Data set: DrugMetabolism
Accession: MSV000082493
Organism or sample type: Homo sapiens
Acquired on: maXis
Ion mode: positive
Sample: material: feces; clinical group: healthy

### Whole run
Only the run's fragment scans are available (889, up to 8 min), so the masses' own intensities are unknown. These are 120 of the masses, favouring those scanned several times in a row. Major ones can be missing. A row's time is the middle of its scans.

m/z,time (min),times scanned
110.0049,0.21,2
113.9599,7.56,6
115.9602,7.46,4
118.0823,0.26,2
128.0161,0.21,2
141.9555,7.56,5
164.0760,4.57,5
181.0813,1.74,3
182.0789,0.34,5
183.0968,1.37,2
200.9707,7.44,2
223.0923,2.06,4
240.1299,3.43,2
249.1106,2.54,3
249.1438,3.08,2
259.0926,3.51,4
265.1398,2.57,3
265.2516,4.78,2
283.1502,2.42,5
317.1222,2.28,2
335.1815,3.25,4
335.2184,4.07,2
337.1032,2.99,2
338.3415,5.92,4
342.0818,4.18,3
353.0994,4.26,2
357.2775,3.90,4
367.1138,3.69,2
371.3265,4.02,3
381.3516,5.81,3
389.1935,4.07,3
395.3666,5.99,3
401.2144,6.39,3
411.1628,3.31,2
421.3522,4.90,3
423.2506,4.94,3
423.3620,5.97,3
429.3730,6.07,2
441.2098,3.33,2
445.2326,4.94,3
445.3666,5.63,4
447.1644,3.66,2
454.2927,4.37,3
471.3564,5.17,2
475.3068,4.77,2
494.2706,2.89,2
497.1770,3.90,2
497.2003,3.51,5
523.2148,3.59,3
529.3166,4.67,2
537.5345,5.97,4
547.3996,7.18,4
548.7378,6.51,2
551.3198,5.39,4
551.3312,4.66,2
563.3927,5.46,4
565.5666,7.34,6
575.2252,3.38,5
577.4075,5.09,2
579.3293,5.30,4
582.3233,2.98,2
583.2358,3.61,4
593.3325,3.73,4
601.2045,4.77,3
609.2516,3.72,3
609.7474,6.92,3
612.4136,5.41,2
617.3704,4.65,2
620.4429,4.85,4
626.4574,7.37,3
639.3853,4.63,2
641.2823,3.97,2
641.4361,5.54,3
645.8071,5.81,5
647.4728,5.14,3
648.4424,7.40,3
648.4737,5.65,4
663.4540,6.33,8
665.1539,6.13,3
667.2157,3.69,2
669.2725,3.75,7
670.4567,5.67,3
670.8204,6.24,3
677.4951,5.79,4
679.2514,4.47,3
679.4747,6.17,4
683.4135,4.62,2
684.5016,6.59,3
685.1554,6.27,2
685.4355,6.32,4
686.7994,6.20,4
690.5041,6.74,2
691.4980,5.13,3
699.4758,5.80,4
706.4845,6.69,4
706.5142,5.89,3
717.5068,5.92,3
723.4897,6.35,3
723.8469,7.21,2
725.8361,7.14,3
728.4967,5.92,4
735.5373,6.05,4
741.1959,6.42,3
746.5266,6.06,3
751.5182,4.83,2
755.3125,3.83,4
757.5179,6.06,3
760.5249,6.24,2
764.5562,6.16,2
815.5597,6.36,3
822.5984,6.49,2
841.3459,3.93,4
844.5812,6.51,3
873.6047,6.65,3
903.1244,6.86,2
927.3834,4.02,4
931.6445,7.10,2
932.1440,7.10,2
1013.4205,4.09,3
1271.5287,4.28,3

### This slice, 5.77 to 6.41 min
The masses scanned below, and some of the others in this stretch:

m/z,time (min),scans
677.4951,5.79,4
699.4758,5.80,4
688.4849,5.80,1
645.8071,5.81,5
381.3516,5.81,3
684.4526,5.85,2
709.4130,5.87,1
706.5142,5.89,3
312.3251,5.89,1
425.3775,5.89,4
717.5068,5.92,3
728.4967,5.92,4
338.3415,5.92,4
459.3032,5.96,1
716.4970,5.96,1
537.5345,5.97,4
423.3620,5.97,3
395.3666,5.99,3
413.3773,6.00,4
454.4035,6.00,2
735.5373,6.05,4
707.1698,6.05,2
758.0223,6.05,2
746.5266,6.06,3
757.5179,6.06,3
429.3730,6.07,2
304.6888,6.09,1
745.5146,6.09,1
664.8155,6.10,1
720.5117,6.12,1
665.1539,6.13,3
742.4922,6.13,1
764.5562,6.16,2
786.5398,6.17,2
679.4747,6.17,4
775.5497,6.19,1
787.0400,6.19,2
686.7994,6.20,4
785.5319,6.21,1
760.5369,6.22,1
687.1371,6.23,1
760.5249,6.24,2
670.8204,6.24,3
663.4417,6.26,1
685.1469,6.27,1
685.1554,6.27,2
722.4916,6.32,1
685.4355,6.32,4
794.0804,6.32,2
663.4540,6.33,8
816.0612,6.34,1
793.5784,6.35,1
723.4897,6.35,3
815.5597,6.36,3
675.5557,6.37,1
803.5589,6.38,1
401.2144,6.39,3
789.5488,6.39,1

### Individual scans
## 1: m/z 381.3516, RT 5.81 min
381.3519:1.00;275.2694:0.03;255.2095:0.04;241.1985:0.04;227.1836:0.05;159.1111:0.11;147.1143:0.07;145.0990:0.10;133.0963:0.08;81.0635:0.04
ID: Ion formula probably C28H45+. This scan alone may not settle the call.

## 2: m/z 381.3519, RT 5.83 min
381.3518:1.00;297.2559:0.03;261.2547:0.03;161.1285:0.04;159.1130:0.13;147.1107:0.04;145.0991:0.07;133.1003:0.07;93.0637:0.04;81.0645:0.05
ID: Ion formula probably C28H45+.

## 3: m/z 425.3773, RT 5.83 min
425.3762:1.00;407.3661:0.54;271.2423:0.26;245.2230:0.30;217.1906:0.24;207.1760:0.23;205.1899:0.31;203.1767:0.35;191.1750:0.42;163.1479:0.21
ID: Composition C30H49O+; not identified further.

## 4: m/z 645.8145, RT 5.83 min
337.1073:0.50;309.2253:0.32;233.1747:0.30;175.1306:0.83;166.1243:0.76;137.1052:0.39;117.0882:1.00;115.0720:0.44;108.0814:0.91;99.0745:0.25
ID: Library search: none. No confident formula. By mass alone: 108.0814 C7H10N+.

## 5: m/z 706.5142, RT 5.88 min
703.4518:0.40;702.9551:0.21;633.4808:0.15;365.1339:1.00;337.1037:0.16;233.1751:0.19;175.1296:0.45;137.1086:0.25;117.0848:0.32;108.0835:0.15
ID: Ion formula probably C41H73NO6P+. Another ion of the same compound would help confirm this.

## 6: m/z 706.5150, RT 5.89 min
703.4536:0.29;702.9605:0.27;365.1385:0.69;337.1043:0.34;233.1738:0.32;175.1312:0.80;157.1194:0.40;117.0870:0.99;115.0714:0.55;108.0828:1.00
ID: Ion formula probably C41H73NO6P+. Another ion of the same compound would help confirm this. Some main peaks are unassigned, so the spectrum may be mixed.

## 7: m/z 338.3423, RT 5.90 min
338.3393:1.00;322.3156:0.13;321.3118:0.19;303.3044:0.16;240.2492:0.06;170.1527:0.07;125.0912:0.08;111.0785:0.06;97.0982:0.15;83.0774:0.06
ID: Probably FA 22:1 amide, C22H43NO, as [M+H]+.

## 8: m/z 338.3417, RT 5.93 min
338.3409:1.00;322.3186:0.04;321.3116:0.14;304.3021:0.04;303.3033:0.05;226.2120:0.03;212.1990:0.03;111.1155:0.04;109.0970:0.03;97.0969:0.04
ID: A weak lead: FA 22:1 amide, C22H43NO, [M+H]+. This scan alone may not settle the call. Estimated probability 0.55.
Annotated peaks:
338.3409 = C22H44NO+ precursor
321.3116 = C22H41O+ (NH3 lost)
303.3033 = C22H39+ (H2O + NH3 lost)
212.1990 = C13H26NO+
111.1155 = C8H15+

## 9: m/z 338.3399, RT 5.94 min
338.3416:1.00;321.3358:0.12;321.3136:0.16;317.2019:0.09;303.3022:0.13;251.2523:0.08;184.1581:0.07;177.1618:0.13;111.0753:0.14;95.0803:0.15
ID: Composition C22H44NO+; not identified further. This scan alone may not settle the call.

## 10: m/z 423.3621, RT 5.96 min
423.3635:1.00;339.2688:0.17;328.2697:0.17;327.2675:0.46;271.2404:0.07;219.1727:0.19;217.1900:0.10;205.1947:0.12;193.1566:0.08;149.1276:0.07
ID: C30H47O+; most likely C30H46O as [M+H]+. No structure assigned. Estimated probability 0.82.
Annotated peaks:
423.3635 = C30H47O+ precursor
339.2688 = C24H35O+ (C6H12 lost)
327.2675 = C23H35O+ (C7H12 lost)
271.2404 = C20H31+
219.1727 = C15H23O+
205.1947 = C15H25+
193.1566 = C13H21O+

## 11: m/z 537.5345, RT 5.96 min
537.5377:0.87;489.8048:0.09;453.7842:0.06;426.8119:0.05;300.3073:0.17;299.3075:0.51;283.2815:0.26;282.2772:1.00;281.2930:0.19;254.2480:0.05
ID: [M+H]+ of C34H68N2O2; a weak lead is N-[2-(hexadecanoylamino)ethyl]hexadecanamide, CCCCCCCCCCCCCCCC(=O)NCCNC(=O)CCCCCCCCCCCCCCC or something close to it. Estimated probability 0.62. Class: Fatty Acyls. This scan alone may not settle the call.
Annotated peaks:
537.5377 = C34H69N2O2+ precursor
299.3075 = C18H39N2O+
282.2772 = C18H36NO+
281.2930 = C18H37N2+
254.2480 = C16H32NO+

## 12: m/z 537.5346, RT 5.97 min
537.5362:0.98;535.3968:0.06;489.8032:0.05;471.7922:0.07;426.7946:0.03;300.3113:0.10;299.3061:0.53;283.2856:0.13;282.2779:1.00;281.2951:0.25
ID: [M+H]+ of C34H68N2O2; a weak lead is N-[2-(hexadecanoylamino)ethyl]hexadecanamide, CCCCCCCCCCCCCCCC(=O)NCCNC(=O)CCCCCCCCCCCCCCC or something close to it. Estimated probability 0.65.
Annotated peaks:
537.5362 = C34H69N2O2+ precursor
299.3061 = C18H39N2O+
282.2779 = C18H36NO+
281.2951 = C18H37N2+

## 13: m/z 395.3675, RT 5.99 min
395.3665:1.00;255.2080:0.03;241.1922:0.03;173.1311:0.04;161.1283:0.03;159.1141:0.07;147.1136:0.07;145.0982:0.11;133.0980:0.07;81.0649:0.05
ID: Ion formula probably C29H47+. This scan alone may not settle the call.

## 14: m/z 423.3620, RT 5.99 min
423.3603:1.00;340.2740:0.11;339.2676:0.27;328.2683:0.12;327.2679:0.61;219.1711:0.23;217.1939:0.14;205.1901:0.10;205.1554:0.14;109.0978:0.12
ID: C30H47O+; most likely C30H46O as [M+H]+. No structure assigned. Estimated probability 0.83.
Annotated peaks:
423.3603 = C30H47O+ precursor
339.2676 = C24H35O+ (C6H12 lost)
327.2679 = C23H35O+ (C7H12 lost)
219.1711 = C15H23O+
217.1939 = C16H25+

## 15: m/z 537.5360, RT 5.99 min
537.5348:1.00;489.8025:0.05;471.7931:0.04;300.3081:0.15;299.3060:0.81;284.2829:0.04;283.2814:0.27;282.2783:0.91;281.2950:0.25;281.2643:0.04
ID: [M+H]+ of C34H68N2O2; a weak lead is N-[2-(hexadecanoylamino)ethyl]hexadecanamide, CCCCCCCCCCCCCCCC(=O)NCCNC(=O)CCCCCCCCCCCCCCC or something close to it. Estimated probability 0.62. Class: Fatty Acyls.
Annotated peaks:
537.5348 = C34H69N2O2+ precursor
299.3060 = C18H39N2O+
282.2783 = C18H36NO+
281.2950 = C18H37N2+

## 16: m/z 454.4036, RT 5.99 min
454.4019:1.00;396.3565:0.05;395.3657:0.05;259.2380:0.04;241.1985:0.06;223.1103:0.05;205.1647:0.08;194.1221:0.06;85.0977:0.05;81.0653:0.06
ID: Ion formula probably C31H52NO+. Another ion of the same compound would help confirm this.

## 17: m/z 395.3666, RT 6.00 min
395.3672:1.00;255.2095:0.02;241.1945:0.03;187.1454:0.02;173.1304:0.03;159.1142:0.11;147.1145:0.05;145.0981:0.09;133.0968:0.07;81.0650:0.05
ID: Ion formula probably C29H47+. This scan alone may not settle the call.

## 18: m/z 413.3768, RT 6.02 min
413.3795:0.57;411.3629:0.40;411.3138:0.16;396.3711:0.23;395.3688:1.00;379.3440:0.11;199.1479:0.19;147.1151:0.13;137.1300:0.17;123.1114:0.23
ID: Ion formula probably C29H49O+. Estimated probability 0.84.
Candidates for C29H48O [M+H]+, with the chance of each:
4,4-dimethyl-8,14-cholestadien-3beta-ol, CC(C)CCCC(C)C1CC=C2C3=C(CCC21C)C1(C)CCC(O)C(C)(C)C1CC3 8%
CC(C)CCCC(C)C1CCC2(C)C3=CCC4C(C)C(O)CCC4(C)C3=CCC12C 6%
CC(C)CCCC(C)C1CCC2C3=CCC4C(C)(CCC(O)C4(C)C)C3=CCC21C 5%
something else 81%
Annotated peaks:
413.3795 = C29H49O+ precursor
395.3688 = C29H47+ (H2O lost)
199.1479 = C15H19+
147.1151 = C11H15+

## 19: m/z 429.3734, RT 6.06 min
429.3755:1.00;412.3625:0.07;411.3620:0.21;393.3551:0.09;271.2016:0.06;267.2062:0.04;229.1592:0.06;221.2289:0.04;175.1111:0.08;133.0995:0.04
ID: Ion formula probably C29H49O2+.

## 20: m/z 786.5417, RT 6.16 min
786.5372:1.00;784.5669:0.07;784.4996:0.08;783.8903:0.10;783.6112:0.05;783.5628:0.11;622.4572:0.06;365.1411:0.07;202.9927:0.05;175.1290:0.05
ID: Ion formula probably C46H77NO7P+. Another ion of the same compound would help confirm this.

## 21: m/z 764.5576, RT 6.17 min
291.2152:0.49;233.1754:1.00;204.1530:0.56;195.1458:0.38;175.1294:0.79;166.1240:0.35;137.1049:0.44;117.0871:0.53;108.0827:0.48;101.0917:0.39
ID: Ion formula probably C42H79NNaO9+. Another ion of the same compound would help confirm this. Some main peaks are unassigned, so the spectrum may be mixed.

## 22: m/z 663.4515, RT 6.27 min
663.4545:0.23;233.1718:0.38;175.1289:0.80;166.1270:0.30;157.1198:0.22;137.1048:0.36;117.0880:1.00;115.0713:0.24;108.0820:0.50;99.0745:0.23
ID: Ion formula probably C42H64O4P+. This scan alone may not settle the call. Some main peaks are unassigned, so the spectrum may be mixed.

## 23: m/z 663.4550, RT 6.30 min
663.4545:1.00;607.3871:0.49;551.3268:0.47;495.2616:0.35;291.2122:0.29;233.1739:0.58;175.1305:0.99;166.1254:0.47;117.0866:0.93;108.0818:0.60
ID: Composition C42H64O4P+; not identified further. This scan alone may not settle the call. Some main peaks are unassigned, so the spectrum may be mixed.

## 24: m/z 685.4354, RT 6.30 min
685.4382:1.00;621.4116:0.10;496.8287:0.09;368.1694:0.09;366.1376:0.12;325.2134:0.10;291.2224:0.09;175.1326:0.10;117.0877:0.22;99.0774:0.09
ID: Composition C42H63NaO4P+; not identified further. Another ion of the same compound would help confirm this.

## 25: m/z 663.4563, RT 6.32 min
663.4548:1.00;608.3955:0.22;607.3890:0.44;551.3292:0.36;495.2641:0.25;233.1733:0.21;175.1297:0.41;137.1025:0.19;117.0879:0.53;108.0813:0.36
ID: Composition C42H64O4P+; not identified further. This scan alone may not settle the call.

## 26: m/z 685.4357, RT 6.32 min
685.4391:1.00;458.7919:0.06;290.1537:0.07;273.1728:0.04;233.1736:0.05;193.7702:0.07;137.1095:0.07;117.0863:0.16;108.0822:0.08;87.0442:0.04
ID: Composition C42H63NaO4P+; not identified further. Another ion of the same compound would help confirm this.

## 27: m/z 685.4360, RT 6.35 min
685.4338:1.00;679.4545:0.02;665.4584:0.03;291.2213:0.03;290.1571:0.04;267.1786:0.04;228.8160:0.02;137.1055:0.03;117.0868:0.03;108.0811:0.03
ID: Composition C42H63NaO4P+; not identified further. Another ion of the same compound would help confirm this.

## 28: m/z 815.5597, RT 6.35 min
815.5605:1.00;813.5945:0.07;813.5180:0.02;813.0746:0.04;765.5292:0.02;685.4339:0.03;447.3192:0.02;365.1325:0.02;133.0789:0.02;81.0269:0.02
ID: Ion formula probably C46H81NaO8P+. Another ion of the same compound would help confirm this.

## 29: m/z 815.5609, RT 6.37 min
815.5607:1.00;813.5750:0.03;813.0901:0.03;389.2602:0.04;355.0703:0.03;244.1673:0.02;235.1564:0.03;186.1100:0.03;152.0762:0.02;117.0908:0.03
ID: Ion formula probably C46H81NaO8P+. Another ion of the same compound would help confirm this.

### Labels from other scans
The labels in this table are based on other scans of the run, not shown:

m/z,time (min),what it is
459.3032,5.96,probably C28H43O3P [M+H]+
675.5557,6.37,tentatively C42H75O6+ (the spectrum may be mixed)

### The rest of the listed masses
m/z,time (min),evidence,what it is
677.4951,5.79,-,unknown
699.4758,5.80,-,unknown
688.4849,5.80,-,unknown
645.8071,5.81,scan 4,unknown
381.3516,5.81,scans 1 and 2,tentatively C28H45+
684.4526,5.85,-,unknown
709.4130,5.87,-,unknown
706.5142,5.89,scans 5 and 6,tentatively C41H73NO6P+
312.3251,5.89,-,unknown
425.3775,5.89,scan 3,probably C30H49O+
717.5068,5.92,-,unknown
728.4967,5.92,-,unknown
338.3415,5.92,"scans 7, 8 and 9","likely FA 22:1 amide, C22H43NO [M+H]+, usually a lab contaminant"
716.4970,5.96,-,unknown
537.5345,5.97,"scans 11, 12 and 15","tentatively N-[2-(hexadecanoylamino)ethyl]hexadecanamide or an isomer, C34H68N2O2 [M+H]+, usually a lab contaminant"
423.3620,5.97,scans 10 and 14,probably C30H46O [M+H]+
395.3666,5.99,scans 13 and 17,tentatively C29H47+
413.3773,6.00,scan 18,tentatively C29H49O+
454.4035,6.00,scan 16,tentatively C31H52NO+
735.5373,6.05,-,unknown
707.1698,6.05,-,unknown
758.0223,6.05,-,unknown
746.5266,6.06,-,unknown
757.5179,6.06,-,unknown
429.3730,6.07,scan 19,tentatively C29H49O2+
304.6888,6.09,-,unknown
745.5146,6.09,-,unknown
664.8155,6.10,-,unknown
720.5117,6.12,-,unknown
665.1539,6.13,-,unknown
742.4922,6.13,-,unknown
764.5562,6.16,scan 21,tentatively C42H79NNaO9+ (the spectrum may be mixed)
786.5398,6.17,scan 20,tentatively C46H77NO7P+
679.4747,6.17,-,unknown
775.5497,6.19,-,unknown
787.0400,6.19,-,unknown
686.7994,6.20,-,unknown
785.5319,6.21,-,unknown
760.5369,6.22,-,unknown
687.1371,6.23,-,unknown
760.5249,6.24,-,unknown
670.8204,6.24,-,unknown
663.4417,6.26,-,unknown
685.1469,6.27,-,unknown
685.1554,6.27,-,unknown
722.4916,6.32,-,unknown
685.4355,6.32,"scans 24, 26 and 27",probably C42H63NaO4P+
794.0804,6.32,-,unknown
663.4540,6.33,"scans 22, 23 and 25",tentatively C42H64O4P+ (the spectrum may be mixed)
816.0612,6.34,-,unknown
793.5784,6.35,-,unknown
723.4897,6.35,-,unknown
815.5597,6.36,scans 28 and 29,tentatively C46H81NaO8P+
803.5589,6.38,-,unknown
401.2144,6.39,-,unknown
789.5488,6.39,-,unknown